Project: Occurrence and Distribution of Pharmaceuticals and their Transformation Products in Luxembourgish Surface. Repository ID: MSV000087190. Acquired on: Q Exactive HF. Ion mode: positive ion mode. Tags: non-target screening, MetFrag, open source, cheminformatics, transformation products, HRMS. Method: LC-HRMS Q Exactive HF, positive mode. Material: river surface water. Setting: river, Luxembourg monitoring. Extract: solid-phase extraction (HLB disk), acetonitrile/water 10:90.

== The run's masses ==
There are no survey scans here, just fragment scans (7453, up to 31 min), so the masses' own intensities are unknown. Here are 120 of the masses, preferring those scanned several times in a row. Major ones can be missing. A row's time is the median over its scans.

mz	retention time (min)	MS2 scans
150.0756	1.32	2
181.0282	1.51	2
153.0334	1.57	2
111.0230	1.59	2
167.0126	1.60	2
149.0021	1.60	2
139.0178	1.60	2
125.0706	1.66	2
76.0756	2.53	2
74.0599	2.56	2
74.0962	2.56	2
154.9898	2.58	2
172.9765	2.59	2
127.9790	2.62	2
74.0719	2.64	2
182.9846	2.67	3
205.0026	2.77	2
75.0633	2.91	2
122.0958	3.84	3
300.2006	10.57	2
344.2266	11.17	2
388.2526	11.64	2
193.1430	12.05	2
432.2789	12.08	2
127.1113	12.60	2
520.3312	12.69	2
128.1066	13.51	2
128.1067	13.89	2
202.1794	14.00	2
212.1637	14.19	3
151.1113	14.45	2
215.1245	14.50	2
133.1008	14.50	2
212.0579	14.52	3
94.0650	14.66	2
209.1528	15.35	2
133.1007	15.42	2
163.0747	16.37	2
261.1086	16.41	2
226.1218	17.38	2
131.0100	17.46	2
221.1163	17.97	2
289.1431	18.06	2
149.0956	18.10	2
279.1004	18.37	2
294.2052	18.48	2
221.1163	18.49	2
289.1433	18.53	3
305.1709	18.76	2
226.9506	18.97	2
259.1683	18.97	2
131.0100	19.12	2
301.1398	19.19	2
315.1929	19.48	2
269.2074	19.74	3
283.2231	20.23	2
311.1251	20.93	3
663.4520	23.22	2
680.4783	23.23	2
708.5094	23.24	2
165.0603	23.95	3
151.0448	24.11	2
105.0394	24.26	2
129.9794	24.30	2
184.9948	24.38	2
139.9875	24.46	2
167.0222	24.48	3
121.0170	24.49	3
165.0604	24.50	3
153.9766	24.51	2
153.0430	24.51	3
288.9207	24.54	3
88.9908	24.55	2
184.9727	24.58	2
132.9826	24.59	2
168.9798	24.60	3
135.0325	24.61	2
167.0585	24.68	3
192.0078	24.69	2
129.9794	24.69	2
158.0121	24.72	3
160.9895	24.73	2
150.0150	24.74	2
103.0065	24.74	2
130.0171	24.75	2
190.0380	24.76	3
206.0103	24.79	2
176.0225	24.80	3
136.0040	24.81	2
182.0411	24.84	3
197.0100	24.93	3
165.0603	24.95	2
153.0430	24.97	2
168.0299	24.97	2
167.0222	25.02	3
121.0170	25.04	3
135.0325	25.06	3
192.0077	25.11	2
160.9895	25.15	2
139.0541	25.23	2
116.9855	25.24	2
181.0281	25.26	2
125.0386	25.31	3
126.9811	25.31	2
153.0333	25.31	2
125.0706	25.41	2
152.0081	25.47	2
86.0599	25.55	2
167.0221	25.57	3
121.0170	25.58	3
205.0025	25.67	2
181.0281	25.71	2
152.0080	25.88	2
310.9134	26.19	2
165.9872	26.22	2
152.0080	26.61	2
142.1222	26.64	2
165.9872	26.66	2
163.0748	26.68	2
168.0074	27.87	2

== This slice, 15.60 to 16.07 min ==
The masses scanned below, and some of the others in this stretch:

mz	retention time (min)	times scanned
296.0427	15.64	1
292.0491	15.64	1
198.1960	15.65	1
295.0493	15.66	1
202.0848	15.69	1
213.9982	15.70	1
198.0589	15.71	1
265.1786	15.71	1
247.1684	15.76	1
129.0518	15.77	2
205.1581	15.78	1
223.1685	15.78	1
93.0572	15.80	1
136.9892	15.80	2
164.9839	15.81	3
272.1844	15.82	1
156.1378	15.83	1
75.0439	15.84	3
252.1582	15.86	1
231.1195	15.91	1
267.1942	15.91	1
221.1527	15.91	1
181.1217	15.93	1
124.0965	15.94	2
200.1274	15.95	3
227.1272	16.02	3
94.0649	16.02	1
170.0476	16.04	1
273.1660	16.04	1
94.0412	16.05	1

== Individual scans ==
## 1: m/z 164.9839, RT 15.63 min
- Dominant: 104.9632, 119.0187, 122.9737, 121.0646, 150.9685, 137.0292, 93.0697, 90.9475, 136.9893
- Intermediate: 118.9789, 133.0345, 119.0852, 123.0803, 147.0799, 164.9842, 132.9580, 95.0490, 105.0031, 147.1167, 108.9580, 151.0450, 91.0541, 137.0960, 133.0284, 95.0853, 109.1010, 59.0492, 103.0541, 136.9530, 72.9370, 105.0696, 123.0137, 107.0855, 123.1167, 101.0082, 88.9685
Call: Probably not a sample metabolite as such: iron adduct ion, FeC3H9O4+. A better scan would help confirm this. Estimated probability 0.95.

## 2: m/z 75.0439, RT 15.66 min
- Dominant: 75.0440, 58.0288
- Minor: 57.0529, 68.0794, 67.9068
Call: Ion C3H7O2+, likely [M+H]+ of C3H6O2; structure open.

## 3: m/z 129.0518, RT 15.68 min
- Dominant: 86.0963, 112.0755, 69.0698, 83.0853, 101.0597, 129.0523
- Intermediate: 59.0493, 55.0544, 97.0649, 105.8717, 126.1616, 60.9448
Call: Small ions: 59.0493 C3H7O+.

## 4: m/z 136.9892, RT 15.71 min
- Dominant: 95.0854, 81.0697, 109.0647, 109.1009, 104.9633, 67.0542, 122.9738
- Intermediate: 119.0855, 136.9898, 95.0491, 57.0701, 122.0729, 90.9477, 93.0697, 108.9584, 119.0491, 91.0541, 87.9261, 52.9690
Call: Probably not a sample metabolite as such: iron adduct ion, FeC2H9O3+. A better scan would help confirm this. Estimated probability 0.95.

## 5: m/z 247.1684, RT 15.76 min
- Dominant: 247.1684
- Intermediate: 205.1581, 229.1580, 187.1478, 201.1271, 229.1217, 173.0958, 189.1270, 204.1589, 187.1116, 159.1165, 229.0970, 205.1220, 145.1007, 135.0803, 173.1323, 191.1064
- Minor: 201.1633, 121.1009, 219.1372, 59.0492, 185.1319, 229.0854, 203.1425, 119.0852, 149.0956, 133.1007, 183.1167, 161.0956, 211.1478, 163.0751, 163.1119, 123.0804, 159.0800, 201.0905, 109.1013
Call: Ion formula C16H23O2+; adduct and structure open. Estimated probability 1.00.

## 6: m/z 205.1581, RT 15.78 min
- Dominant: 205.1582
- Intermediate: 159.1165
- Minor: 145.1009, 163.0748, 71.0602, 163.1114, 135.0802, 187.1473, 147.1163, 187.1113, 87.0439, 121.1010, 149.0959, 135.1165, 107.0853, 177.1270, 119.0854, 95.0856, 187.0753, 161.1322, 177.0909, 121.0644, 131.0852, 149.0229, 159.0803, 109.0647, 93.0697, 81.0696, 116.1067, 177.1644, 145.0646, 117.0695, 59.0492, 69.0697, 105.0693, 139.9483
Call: Ion formula C14H21O+; adduct and structure open. Estimated probability 1.00.

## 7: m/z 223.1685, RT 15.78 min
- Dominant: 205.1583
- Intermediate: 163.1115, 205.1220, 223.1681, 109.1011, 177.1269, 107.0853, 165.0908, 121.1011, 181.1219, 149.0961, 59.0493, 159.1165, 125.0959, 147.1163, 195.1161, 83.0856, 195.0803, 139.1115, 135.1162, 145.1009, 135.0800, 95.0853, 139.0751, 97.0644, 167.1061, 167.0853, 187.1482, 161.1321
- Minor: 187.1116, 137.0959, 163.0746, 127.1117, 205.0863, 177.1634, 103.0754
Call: Ion C14H23O2+, likely [M+H]+ of C14H22O2; structure open. Estimated probability 0.83.

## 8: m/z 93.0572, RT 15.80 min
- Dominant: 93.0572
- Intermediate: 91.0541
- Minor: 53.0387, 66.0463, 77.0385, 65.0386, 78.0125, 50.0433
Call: Mass differences fit HCN to 66.0463. Small ions: 77.0385 C6H5+, 65.0386 C5H5+, 53.0387 C4H5+.

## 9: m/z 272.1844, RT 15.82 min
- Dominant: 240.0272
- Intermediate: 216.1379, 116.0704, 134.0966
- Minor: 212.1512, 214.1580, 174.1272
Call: Small ions: 116.0704 C5H10NO2+.

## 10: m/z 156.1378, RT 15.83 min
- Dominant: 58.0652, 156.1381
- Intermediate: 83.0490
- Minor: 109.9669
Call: [M+H]+ of C9H17NO; probably Triacetonamine, CC1(C)CC(=O)CC(C)(C)N1 or a near isomer. Estimated probability 0.72.
Candidates for C9H17NO [M+H]+, with the chance of each: 0.46 Triacetonamine, CC1(C)CC(=O)CC(C)(C)N1 | 0.54 none of these

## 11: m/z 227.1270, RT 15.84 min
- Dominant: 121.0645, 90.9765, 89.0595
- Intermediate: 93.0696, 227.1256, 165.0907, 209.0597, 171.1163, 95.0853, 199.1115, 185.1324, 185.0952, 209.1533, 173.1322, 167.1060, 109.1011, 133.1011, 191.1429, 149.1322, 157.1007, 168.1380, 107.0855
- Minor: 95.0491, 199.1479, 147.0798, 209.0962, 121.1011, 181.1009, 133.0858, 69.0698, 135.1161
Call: [M+H]+ of C12H18O4; best candidate, uncertain: 2-[2-(2-phenoxyethoxy)ethoxy]ethanol, OCCOCCOCCOc1ccccc1. Estimated probability 0.57.
Candidates for C12H18O4 [M+H]+, with the chance of each: 0.57 2-[2-(2-phenoxyethoxy)ethoxy]ethanol, OCCOCCOCCOc1ccccc1 | 0.05 2-[1-(2-phenoxyethoxy)ethoxy]ethanol, CC(OCCO)OCCOc1ccccc1 | 0.38 none of these

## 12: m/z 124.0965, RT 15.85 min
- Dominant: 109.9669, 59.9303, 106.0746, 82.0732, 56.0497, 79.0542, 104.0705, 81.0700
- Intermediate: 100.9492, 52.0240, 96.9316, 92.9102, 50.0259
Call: No annotation.

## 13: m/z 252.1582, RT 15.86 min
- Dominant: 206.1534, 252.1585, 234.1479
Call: Ion C14H22NO3+, likely [M+H]+ of C14H21NO3; structure open. Estimated probability 0.93.
Candidates for C14H21NO3 [M+H]+, with the chance of each: 0.10 CC(C)CC(NCCc1ccc(O)cc1)C(=O)O | 0.06 8-(5-hydroxy-6-methyl-2-pyridinyl)octanoic acid, Cc1nc(CCCCCCCC(=O)O)ccc1O | 0.05 2-[(2-hydroxy-2-phenylethyl)amino]-4-methylpentanoic acid, CC(C)CC(NCC(O)c1ccccc1)C(=O)O | 0.79 none of these

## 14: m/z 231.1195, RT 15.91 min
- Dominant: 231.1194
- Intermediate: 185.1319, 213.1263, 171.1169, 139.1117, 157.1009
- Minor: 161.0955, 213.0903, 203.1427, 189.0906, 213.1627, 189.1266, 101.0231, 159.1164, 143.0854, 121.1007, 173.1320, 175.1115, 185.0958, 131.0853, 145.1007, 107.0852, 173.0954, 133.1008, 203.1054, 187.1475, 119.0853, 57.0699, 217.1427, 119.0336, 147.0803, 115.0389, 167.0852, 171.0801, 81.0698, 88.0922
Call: Small ions: 171.1169 C13H15+, 159.1164 C12H15+, 157.1009 C12H13+, 143.0854 C11H11+, 121.1007 C9H13+.

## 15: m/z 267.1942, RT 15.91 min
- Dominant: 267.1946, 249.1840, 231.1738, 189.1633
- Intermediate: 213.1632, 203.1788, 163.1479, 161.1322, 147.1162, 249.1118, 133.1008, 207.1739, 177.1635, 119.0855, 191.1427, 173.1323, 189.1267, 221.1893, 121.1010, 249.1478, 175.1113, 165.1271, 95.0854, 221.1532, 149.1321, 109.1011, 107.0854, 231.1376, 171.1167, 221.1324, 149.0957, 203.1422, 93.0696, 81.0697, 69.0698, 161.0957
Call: Ion formula C16H27O3+; adduct and structure open. Estimated probability 1.00.

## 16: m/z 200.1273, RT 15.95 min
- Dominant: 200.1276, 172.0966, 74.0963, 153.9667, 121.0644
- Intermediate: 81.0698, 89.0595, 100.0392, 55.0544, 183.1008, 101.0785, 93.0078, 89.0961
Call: Mass differences fit NH3 to 183.1008, C2H4 to 172.0966. Best ion formula, uncertain: C10H18NO3+. Estimated probability 0.87.

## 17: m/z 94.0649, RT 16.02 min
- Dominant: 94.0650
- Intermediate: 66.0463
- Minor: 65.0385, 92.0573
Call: Ion formula C6H8N+; adduct and structure open. Estimated probability 1.00.

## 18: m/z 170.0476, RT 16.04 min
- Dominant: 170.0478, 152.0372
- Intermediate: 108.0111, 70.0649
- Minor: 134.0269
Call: Mass differences fit H2O to 152.0372. [M+H]+ of C4H11NO4S; best candidate, uncertain: 2-(2-hydroxyethylamino)ethanesulfonic acid, O=S(=O)(O)CCNCCO. Estimated probability 0.58.
Candidates for C4H11NO4S [M+H]+, with the chance of each: 0.58 2-(2-hydroxyethylamino)ethanesulfonic acid, O=S(=O)(O)CCNCCO | 0.42 none of these

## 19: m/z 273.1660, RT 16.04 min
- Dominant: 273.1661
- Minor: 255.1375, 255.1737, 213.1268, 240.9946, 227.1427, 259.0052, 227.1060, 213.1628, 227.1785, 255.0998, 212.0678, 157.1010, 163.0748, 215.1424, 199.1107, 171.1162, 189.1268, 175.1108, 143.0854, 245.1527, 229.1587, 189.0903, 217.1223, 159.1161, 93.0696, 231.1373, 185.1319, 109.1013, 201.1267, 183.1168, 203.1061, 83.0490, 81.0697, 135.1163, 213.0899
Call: Small ions: 171.1162 C13H15+, 159.1161 C12H15+, 157.1010 C12H13+, 143.0854 C11H11+, 93.0696 C7H9+.

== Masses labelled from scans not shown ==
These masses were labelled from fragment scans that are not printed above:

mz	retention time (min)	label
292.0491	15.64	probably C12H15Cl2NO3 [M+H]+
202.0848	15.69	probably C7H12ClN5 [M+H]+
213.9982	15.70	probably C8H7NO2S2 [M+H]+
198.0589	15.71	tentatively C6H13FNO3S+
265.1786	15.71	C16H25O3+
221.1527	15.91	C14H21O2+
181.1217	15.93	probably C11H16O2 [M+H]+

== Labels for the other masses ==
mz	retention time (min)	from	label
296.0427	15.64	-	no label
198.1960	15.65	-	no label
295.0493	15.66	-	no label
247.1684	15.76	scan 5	C16H23O2+
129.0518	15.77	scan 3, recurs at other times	no label (perhaps background, or a peak's tail)
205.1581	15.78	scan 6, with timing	probably [M+H-H2O]+ of the molecule that gives 223.1685 (C14H22O2)
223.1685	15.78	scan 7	probably C14H22O2 [M+H]+
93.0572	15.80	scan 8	no label
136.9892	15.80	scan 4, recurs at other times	probably an iron adduct ion (perhaps background, or a peak's tail)
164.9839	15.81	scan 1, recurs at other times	probably an iron adduct ion (perhaps background, or a peak's tail)
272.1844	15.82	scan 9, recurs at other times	no label (perhaps background, or a peak's tail)
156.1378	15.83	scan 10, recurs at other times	likely Triacetonamine or an isomer, C9H17NO [M+H]+, usually a lab contaminant (perhaps background, or a peak's tail)
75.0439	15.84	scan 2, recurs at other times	probably C3H6O2 [M+H]+ (perhaps background, or a peak's tail)
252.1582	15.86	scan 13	probably C14H21NO3 [M+H]+
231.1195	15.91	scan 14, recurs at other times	no label (perhaps background, or a peak's tail)
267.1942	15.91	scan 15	C16H27O3+
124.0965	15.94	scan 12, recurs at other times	no label (perhaps background, or a peak's tail)
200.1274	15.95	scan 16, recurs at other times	tentatively C10H18NO3+ (perhaps background, or a peak's tail)
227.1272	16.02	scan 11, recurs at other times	tentatively 2-[2-(2-phenoxyethoxy)ethoxy]ethanol, C12H18O4 [M+H]+, usually a lab contaminant (perhaps background, or a peak's tail)
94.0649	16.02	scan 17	C6H8N+
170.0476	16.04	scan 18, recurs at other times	tentatively 2-(2-hydroxyethylamino)ethanesulfonic acid, C4H11NO4S [M+H]+ (perhaps background, or a peak's tail)
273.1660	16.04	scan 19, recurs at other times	no label (perhaps background, or a peak's tail)
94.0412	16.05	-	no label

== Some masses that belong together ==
- At 15.78 min, 2 masses probably come from one molecule, C14H22O2: 223.1685 [M+H]+ and 205.1581 [M+H-H2O]+.